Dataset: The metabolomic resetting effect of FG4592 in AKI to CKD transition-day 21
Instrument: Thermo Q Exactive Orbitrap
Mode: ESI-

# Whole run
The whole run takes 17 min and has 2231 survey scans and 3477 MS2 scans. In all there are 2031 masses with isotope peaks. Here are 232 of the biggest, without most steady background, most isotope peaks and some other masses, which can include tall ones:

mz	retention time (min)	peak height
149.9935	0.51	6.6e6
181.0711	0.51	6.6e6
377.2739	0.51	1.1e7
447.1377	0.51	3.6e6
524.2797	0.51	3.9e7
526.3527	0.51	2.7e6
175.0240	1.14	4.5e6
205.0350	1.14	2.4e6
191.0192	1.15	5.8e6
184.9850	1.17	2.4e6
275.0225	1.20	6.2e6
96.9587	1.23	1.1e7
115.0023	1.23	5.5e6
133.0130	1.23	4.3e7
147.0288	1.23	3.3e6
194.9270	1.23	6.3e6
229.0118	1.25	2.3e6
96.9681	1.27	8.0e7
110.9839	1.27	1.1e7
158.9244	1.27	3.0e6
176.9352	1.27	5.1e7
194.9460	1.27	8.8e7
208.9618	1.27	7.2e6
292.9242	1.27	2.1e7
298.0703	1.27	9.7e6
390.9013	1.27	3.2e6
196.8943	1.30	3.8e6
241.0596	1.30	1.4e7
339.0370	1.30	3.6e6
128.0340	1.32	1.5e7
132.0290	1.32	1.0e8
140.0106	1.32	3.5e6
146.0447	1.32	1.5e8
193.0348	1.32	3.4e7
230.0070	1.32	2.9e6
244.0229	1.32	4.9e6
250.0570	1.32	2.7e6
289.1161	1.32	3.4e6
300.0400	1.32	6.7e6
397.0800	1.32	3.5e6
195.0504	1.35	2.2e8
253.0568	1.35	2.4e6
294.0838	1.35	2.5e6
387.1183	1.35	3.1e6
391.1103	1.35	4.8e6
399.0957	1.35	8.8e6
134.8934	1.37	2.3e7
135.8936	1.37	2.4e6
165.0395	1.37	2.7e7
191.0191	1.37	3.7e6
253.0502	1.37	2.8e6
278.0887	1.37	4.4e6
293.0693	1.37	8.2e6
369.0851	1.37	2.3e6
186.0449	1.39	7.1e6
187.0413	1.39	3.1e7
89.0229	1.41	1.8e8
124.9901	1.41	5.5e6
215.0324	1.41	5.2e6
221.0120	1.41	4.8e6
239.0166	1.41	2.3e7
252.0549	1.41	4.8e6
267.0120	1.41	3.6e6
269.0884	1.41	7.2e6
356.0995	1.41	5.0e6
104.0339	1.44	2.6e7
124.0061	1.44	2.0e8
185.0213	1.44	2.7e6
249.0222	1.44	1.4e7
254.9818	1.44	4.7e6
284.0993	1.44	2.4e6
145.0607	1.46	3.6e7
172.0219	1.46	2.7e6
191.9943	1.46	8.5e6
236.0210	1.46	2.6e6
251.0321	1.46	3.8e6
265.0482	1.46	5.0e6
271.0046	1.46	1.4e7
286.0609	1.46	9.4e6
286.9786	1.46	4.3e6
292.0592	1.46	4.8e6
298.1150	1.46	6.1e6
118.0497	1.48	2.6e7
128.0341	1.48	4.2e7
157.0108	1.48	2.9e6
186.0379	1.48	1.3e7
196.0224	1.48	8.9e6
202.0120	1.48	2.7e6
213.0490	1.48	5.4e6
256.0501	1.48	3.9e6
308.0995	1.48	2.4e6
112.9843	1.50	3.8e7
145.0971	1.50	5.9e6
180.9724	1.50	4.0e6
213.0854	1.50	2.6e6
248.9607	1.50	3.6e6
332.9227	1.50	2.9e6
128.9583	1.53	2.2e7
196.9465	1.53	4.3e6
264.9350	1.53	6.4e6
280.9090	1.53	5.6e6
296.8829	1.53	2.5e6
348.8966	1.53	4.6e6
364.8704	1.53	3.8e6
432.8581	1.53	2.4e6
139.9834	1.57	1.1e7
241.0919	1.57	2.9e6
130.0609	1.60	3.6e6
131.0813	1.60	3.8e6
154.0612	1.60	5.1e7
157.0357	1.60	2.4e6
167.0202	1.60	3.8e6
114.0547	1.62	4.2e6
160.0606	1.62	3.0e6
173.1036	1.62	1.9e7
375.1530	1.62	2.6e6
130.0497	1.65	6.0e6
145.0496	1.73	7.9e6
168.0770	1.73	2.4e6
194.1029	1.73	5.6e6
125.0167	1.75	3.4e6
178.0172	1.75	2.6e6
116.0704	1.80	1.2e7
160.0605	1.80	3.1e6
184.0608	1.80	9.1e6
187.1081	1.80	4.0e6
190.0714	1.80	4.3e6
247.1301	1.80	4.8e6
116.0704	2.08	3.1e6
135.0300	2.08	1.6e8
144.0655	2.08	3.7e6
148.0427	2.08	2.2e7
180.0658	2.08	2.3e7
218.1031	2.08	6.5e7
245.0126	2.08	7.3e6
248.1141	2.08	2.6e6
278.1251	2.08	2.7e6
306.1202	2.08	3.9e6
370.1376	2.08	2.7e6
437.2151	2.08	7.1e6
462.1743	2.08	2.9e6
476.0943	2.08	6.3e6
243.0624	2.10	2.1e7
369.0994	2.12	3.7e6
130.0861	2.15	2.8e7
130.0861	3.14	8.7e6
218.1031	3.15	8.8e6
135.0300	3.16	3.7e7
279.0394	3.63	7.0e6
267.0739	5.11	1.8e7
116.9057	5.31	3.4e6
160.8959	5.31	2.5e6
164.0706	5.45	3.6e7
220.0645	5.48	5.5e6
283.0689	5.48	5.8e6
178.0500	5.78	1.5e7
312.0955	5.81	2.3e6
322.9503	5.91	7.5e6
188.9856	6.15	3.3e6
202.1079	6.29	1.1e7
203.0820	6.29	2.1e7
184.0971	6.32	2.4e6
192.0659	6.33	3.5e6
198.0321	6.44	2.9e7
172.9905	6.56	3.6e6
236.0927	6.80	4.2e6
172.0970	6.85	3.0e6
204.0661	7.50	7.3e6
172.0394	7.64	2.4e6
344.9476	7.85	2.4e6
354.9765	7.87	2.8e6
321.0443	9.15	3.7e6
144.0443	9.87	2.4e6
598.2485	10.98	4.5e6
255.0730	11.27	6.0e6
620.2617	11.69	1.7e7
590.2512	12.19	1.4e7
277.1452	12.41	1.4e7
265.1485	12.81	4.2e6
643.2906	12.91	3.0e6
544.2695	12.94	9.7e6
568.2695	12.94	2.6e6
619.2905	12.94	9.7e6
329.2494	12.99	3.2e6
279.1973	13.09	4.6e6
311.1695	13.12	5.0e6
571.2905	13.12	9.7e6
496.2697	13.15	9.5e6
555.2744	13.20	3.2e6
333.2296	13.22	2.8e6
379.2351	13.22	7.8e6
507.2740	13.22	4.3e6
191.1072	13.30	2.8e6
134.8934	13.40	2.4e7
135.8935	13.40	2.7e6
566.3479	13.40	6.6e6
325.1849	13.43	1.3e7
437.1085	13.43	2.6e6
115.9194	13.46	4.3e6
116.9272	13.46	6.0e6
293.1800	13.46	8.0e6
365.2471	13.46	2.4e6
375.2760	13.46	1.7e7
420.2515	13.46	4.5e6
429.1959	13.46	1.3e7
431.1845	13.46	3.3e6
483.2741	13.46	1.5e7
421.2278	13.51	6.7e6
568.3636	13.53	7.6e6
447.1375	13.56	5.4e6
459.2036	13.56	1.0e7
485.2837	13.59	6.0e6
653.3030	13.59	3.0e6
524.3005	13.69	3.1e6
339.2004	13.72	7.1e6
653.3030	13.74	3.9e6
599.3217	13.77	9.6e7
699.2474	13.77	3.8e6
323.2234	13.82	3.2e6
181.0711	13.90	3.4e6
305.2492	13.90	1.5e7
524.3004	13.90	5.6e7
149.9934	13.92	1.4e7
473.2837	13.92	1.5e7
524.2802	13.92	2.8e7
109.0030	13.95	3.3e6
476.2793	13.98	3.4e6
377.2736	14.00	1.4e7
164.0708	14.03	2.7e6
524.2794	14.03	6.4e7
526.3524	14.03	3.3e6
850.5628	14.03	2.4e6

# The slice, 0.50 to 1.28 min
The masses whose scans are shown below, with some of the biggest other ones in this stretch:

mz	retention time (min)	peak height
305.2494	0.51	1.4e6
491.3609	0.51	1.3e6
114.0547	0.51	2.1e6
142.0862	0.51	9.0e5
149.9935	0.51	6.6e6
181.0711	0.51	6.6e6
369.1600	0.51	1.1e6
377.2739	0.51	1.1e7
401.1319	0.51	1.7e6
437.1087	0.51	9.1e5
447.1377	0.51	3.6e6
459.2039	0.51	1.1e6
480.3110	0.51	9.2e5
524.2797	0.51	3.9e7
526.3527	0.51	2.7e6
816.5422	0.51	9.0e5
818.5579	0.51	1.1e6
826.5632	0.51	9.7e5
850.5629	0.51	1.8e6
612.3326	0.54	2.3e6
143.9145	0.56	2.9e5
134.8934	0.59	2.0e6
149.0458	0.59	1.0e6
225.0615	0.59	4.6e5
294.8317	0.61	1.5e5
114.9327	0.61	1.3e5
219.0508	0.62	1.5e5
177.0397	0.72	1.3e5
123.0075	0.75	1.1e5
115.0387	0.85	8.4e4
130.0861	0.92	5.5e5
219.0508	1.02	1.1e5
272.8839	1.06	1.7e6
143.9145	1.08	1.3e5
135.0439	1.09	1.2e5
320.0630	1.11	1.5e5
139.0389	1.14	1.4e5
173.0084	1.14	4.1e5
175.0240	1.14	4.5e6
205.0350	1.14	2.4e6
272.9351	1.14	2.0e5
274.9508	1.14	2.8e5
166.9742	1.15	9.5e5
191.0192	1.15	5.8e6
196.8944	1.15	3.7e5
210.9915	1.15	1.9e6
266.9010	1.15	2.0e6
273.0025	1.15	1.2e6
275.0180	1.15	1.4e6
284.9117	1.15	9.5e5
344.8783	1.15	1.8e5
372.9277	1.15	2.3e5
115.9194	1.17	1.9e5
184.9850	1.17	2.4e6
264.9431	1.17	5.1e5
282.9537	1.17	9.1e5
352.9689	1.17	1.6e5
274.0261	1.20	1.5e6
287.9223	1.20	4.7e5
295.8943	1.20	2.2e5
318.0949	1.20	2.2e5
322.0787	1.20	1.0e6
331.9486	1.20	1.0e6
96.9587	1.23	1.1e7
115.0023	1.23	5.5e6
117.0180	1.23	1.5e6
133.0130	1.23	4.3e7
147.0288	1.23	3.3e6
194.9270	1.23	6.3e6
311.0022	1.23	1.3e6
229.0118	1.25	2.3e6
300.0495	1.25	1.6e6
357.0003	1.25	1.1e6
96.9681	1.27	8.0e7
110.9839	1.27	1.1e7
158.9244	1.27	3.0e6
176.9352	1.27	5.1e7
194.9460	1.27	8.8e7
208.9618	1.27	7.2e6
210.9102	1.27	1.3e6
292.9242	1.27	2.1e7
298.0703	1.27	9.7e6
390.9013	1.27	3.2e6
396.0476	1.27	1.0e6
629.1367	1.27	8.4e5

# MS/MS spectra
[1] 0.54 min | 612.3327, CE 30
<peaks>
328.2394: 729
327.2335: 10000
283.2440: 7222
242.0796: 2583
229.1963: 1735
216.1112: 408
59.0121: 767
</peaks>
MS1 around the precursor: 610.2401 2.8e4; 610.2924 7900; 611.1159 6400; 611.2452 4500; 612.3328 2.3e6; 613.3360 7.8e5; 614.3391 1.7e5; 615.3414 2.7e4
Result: A weak lead: LPC 22:6, C30H50NO7P, [M+HCOO]-. (p = 0.63).
Fragment ions:
  229.1963: C17H25-
  59.0121: C2H3O2-

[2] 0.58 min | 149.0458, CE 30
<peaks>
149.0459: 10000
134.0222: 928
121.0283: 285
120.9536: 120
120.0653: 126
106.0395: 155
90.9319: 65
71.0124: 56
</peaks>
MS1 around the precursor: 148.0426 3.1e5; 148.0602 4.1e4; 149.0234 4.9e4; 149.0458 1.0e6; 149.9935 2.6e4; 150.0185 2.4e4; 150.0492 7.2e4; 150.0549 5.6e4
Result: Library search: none. Formula candidates: C6H5N4O-, score 0.84. Precursor loses HNCO to 106.0395.

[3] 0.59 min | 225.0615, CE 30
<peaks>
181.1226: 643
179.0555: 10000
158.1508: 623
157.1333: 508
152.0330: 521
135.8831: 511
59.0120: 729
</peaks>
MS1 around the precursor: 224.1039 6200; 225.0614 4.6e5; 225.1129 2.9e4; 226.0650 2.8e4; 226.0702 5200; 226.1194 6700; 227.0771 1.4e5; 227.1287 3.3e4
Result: Ion formula probably C7H13O8-. This ion alone may not settle the call. (p = 0.74).
Fragment ions:
  179.0555: C6H11O6- loss of CH2O2
  59.0120: C2H3O2- loss of C5H10O6

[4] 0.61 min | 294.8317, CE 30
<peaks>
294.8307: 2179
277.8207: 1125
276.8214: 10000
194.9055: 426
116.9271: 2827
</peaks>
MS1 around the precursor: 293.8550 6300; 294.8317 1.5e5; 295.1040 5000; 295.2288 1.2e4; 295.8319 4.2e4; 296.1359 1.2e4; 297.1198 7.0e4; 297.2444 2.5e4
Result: Likely inorganic or metal-containing ion. (p = 0.80)

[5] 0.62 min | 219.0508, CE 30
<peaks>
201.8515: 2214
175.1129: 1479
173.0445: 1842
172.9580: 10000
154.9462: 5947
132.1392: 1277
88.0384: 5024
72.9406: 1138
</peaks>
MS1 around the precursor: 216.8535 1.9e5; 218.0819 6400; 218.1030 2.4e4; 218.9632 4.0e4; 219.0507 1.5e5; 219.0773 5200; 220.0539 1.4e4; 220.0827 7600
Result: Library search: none. No confident formula. Precursor loses CH2O2 to 173.0445. Low-mass fragments fit 88.0384 C3H6NO2-.

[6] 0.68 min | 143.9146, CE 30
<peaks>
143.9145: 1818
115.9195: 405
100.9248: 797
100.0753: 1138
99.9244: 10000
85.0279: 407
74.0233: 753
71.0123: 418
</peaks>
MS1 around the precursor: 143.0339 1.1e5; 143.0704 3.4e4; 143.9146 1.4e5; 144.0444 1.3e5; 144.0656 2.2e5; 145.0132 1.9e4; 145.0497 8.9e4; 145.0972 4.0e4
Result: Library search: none. No confident formula. Precursor loses CO2 to 99.9244. The spectrum may be mixed.

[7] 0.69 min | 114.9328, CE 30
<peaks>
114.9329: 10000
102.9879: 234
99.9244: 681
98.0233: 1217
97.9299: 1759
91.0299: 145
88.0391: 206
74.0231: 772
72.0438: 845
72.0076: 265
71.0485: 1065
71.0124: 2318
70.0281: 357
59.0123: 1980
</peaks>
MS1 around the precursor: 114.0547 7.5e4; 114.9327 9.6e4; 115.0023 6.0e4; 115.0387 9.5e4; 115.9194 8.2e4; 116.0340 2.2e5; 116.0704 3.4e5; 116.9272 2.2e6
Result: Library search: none. No confident formula. The spectrum may be mixed.

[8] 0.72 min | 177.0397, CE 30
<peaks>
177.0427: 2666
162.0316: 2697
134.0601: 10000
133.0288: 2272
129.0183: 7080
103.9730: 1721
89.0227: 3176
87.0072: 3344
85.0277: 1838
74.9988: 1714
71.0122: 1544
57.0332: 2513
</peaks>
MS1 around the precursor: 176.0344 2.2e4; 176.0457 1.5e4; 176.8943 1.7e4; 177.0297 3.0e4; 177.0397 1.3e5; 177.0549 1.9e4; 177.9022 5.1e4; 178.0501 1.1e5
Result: Composition C6H9O6-; not identified further. (p = 1.00).
Fragment ions:
  129.0183: C5H5O4- loss of CH4O2
  89.0227: C3H5O3- loss of C3H4O3
  87.0072: C3H3O3- loss of C3H6O3
  85.0277: C4H5O2- loss of C2H4O4
  71.0122: C3H3O2- loss of C3H6O4
  57.0332: C3H5O- loss of C3H4O5

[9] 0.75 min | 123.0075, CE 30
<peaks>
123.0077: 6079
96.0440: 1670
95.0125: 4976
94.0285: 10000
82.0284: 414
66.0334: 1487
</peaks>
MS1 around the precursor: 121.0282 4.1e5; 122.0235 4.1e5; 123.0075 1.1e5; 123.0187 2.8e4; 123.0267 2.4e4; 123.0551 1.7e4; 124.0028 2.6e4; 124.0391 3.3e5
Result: Likely formula C6H4O3 ([M-H]-, ion C6H3O3-).

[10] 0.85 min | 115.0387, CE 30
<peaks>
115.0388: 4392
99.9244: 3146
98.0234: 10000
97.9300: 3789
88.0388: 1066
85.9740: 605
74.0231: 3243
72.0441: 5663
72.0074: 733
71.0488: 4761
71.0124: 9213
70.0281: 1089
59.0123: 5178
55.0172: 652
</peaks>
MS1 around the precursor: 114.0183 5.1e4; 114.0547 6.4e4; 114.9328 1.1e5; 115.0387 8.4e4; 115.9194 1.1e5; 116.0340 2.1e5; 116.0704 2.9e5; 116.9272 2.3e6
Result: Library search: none. No confident formula. Precursor loses CO2 to 71.0488. Low-mass fragments fit 74.0231 C2H4NO2-, 72.0074 C2H2NO2-, 71.0124 C3H3O2-, 70.0281 C3H4NO-, 59.0123 C2H3O2-, 55.0172 C3H3O-. Possible markers: 74.0231 (glycinate). The spectrum may be mixed.

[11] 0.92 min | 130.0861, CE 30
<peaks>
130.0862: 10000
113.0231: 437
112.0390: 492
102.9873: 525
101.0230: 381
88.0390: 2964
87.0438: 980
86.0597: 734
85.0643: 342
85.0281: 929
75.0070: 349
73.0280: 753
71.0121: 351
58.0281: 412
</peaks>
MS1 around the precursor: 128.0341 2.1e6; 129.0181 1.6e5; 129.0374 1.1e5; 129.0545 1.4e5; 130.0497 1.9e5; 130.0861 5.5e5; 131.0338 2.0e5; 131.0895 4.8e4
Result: Likely formula C6H13NO2 ([M-H]-, ion C6H12NO2-). (p = 0.85).
Fragment ions:
  130.0862: precursor
  88.0390: C3H6NO2- loss of C3H6
  87.0438: C4H7O2- loss of C2H5N
  86.0597: C4H8NO- loss of C2H4O
  85.0643: C5H9O- loss of CH3NO
  85.0281: C4H5O2- loss of C2H7N
  73.0280: C3H5O2- loss of C3H7N
  71.0121: C3H3O2- loss of C3H9N
  58.0281: C2H4NO- loss of C4H8O

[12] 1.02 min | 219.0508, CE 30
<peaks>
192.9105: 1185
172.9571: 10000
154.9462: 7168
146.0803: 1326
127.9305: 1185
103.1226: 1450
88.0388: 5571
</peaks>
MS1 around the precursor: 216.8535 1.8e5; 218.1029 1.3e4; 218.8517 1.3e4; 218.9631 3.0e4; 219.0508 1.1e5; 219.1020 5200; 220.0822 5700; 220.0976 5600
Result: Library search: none. No confident formula. Low-mass fragments fit 88.0388 C3H6NO2-.

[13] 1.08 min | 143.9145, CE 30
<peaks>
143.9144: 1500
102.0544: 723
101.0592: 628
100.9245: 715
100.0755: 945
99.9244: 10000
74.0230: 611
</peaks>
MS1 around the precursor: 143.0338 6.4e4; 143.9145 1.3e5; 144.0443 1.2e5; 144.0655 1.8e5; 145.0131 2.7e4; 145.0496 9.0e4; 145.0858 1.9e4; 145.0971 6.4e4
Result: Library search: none. No confident formula. Precursor loses CO2 to 99.9244. The spectrum may be mixed.

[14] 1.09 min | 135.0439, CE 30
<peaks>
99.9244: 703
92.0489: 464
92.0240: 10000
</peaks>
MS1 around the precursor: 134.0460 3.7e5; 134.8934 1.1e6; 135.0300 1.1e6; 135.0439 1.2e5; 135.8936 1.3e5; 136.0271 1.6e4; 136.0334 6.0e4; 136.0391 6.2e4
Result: Likely formula C8H8O2 ([M-H]-, ion C8H7O2-). The spectrum may be mixed.

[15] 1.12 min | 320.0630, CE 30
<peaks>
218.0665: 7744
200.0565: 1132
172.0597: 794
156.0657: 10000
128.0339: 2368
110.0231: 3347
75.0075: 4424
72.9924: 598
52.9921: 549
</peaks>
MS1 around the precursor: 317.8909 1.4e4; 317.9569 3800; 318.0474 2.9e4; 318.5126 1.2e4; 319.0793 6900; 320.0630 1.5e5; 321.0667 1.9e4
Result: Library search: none. Formula candidates: C11H14NO10-, score 0.53; C10H15N3O7P-, score 0.12. The first would be C11H15NO10 as [M-H]-. Under C11H14NO10-: peaks explained: 218.0665 C8H12NO6-, 200.0565 C8H10NO5-, 172.0597 C7H10NO4-, 156.0657 C7H10NO3-, 128.0339 C5H6NO3-, 110.0231 C5H4NO2-, 75.0075 C2H3O3-, 72.9924 C2HO3-.

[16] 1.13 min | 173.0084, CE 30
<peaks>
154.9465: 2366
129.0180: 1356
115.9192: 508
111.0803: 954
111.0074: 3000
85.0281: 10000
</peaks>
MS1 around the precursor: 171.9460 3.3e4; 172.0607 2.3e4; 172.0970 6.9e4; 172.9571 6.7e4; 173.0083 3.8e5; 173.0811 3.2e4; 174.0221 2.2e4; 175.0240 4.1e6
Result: Likely Aconitic acid, O=C(O)C=C(CC(=O)O)C(=O)O (C6H6O6, [M-H]-). (p = 0.78). Class: Carboxylic acids and derivatives.
Fragment ions:
  129.0180: C5H5O4- loss of CO2
  111.0074: C5H3O3- loss of CH2O3
  85.0281: C4H5O2- loss of C2O4
Chance of each structure for C6H6O6 [M-H]-:
  Aconitic acid, O=C(O)C=C(CC(=O)O)C(=O)O (78%)
  not listed (22%)

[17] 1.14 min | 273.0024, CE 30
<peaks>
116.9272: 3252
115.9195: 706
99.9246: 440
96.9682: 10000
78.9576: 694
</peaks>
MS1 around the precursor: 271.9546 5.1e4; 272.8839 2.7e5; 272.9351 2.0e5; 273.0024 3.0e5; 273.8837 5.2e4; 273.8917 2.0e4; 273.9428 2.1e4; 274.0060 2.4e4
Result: Likely formula C6H11O10P ([M-H]-, ion C6H10O10P-). (p = 0.73) Class: Organooxygen compounds. The spectrum may be mixed.
Fragment ions:
  96.9682: H2O4P- loss of C6H8O6
  78.9576: O3P- loss of C6H10O7
Chance of each structure for C6H11O10P [M-H]-:
  2,3,4-trihydroxy-6-oxo-5-phosphonooxyhexanoic acid, O=CC(OP(=O)(O)O)C(O)C(O)C(O)C(=O)O (8%)
  glucuronic acid 1-phosphate, O=C(O)C1OC(OP(=O)(O)O)C(O)C(O)C1O (8%)
  3,4,5-trihydroxy-6-oxo-2-phosphonooxyhexanoic acid, O=CC(O)C(O)C(O)C(OP(=O)(O)O)C(=O)O (6%)
  4,5,6-trihydroxy-3-phosphonooxyoxane-2-carboxylic acid, O=C(O)C1OC(O)C(O)C(O)C1OP(=O)(O)O (6%)
  6-phospho-2-dehydro-gluconate, O=C(O)C(=O)C(O)C(O)C(O)COP(=O)(O)O (6%)
  not listed (66%)

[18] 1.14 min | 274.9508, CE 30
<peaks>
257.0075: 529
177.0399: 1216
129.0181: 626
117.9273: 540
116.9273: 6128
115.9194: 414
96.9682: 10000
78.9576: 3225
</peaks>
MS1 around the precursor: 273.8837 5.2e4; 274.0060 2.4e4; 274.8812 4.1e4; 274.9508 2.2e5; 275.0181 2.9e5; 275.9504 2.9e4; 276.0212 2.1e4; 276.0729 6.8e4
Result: Likely inorganic or metal-containing ion. (p = 0.80) The spectrum may be mixed.

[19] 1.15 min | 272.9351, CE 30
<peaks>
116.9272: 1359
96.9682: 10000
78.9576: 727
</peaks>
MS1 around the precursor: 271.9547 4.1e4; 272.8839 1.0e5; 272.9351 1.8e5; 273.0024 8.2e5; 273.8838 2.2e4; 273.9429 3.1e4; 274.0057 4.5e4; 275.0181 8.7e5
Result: Likely inorganic or metal-containing ion. (p = 0.80) The spectrum may be mixed.

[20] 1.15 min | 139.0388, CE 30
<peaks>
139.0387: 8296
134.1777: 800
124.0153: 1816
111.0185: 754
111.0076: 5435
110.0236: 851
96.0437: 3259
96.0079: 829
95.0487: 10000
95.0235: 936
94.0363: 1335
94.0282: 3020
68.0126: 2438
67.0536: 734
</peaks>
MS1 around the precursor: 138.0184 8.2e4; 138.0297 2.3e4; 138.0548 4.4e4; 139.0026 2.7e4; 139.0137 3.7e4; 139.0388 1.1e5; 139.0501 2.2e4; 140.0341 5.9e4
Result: Ion formula probably C7H7O3-. (p = 0.70).
Fragment ions:
  139.0387: precursor
  111.0076: C5H3O3- loss of C2H4
  95.0487: C6H7O- loss of CO2
  67.0536: C5H7- loss of C2O3

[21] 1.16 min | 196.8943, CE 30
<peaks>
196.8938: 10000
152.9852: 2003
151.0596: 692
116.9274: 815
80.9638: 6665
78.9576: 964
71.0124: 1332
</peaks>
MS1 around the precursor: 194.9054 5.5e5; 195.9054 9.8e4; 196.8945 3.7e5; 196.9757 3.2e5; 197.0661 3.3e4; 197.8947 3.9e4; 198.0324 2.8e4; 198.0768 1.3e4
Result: Likely inorganic or metal-containing ion. (p = 0.80) The spectrum may be mixed.

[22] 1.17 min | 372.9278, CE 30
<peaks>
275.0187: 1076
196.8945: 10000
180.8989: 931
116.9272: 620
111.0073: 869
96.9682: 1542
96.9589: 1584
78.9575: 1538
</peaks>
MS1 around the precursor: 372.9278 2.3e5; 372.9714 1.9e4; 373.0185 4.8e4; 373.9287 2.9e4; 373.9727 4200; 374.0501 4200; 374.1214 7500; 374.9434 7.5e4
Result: Likely inorganic or metal-containing ion. (p = 0.80)

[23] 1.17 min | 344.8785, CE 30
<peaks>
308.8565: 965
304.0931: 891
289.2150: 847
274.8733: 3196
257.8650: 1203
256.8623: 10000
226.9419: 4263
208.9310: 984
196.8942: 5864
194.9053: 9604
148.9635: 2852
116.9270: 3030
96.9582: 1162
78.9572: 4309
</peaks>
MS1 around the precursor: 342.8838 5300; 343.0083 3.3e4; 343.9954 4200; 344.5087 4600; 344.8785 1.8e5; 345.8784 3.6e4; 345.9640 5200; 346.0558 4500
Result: Likely inorganic or metal-containing ion. (p = 0.80)

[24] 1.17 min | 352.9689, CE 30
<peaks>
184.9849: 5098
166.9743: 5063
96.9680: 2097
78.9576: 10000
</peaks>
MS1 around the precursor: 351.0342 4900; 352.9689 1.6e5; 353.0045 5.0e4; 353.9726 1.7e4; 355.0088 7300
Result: Ion formula probably C6H11O13P2-. (p = 0.64).
Fragment ions:
  184.9849: C3H6O7P- loss of C3H5O6P
  166.9743: C3H4O6P- loss of C3H7O7P
  96.9680: H2O4P-
  78.9576: O3P-

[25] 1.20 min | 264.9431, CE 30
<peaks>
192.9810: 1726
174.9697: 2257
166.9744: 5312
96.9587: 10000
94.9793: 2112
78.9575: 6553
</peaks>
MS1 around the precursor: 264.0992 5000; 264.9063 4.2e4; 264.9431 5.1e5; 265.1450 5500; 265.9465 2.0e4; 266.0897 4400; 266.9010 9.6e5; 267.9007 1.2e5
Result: Likely inorganic or metal-containing ion. (p = 0.80)

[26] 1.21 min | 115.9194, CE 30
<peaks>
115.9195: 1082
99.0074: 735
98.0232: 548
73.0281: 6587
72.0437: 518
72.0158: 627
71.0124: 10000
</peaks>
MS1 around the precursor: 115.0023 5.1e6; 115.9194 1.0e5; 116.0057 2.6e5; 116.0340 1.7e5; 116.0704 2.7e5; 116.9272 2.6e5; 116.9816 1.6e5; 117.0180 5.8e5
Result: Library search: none. No confident formula. The spectrum may be mixed.

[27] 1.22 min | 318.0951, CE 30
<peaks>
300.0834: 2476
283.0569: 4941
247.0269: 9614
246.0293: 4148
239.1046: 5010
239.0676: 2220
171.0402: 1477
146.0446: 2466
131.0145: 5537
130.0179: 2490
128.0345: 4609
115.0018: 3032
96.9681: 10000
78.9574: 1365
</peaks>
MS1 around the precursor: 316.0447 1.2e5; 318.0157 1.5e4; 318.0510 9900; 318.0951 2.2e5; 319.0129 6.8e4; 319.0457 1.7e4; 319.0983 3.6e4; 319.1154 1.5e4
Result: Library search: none. No confident formula. Precursor loses H2O to 300.0834, H2O + NH3 to 283.0569. Low-mass fragments fit 115.0018 C4H3O4-.

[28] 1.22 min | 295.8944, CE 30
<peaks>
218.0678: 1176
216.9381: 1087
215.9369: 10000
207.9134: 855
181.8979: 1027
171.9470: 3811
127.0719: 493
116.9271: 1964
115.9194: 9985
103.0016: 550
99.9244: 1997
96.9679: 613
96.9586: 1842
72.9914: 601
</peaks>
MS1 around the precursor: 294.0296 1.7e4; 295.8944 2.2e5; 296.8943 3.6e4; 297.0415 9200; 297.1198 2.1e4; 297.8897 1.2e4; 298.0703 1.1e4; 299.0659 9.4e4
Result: Likely inorganic or metal-containing ion. (p = 0.80)

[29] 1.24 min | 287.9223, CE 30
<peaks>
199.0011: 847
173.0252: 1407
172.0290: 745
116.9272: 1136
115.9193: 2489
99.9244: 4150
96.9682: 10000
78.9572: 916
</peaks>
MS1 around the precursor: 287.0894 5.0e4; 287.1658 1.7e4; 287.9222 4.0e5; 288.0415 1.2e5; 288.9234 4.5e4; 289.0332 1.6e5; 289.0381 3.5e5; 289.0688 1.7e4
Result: Likely inorganic or metal-containing ion. (p = 0.65)

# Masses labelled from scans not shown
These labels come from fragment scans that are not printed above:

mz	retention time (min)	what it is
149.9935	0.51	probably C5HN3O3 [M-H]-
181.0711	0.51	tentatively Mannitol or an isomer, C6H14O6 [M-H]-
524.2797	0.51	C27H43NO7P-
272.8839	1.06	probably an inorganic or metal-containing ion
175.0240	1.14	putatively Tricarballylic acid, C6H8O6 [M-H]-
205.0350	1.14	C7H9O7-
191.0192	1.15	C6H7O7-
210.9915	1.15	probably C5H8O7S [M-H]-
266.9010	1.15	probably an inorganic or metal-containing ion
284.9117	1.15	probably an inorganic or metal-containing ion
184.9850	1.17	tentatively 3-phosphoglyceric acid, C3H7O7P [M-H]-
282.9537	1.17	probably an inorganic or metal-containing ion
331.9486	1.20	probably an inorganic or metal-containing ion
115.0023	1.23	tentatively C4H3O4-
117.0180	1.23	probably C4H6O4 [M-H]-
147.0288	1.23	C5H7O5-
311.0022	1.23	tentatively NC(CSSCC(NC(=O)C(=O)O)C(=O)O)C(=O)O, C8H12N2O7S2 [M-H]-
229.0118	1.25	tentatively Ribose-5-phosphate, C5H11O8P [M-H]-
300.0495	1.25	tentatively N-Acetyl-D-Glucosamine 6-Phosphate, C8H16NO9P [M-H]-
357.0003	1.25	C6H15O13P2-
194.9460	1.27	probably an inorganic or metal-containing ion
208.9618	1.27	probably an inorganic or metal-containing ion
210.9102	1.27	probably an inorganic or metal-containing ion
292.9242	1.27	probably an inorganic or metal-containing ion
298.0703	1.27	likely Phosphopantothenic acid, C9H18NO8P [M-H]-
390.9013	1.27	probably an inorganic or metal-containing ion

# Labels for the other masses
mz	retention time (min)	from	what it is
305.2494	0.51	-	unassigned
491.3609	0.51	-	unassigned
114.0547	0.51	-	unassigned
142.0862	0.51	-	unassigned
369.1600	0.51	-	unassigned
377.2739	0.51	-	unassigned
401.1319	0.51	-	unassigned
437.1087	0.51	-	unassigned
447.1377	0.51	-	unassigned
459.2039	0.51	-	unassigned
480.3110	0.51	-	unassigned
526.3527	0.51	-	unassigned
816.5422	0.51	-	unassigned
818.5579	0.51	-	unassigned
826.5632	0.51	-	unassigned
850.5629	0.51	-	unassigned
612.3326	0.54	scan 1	tentatively LPC 22:6, C30H50NO7P [M+HCOO]-
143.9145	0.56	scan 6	unassigned
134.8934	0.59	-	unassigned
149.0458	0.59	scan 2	unassigned
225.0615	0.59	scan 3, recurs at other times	tentatively C7H13O8- (perhaps background, or a peak's tail)
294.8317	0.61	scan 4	probably an inorganic or metal-containing ion
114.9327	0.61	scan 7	unassigned
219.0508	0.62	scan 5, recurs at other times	unassigned (perhaps background, or a peak's tail)
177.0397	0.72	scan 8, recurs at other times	C6H9O6- (perhaps background, or a peak's tail)
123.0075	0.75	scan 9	probably C6H4O3 [M-H]-
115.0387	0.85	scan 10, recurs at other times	unassigned (perhaps background, or a peak's tail)
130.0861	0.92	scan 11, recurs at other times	probably C6H13NO2 [M-H]- (perhaps background, or a peak's tail)
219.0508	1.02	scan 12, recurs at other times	unassigned (perhaps background, or a peak's tail)
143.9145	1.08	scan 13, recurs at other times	unassigned (perhaps background, or a peak's tail)
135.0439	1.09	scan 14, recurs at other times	probably C8H8O2 [M-H]- (the spectrum may be mixed) (perhaps background, or a peak's tail)
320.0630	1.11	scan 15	unassigned
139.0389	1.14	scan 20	tentatively C7H7O3-
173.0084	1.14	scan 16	likely Aconitic acid, C6H6O6 [M-H]-
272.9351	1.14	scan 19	probably an inorganic or metal-containing ion
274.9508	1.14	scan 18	probably an inorganic or metal-containing ion
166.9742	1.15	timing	probably [M-H-H2O]- of the molecule that gives 184.9850 (tentatively 3-phosphoglyceric acid)
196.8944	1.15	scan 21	probably an inorganic or metal-containing ion
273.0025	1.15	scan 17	probably C6H11O10P [M-H]- (the spectrum may be mixed)
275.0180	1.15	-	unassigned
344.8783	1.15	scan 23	probably an inorganic or metal-containing ion
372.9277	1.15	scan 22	probably an inorganic or metal-containing ion
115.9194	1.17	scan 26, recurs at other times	unassigned (perhaps background, or a peak's tail)
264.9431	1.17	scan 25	probably an inorganic or metal-containing ion
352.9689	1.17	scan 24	tentatively C6H11O13P2-
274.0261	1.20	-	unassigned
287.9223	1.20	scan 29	probably an inorganic or metal-containing ion
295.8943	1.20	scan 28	probably an inorganic or metal-containing ion
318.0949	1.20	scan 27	unassigned
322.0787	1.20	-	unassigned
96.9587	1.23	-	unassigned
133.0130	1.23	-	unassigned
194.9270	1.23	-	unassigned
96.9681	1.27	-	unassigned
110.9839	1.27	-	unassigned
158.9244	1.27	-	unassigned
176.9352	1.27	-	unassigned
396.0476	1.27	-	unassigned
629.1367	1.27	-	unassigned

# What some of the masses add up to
- At 1.17 min, 2 masses probably come from one molecule, tentatively 3-phosphoglyceric acid (C3H7O7P): 184.9850 [M-H]- and 166.9742 [M-H-H2O]-.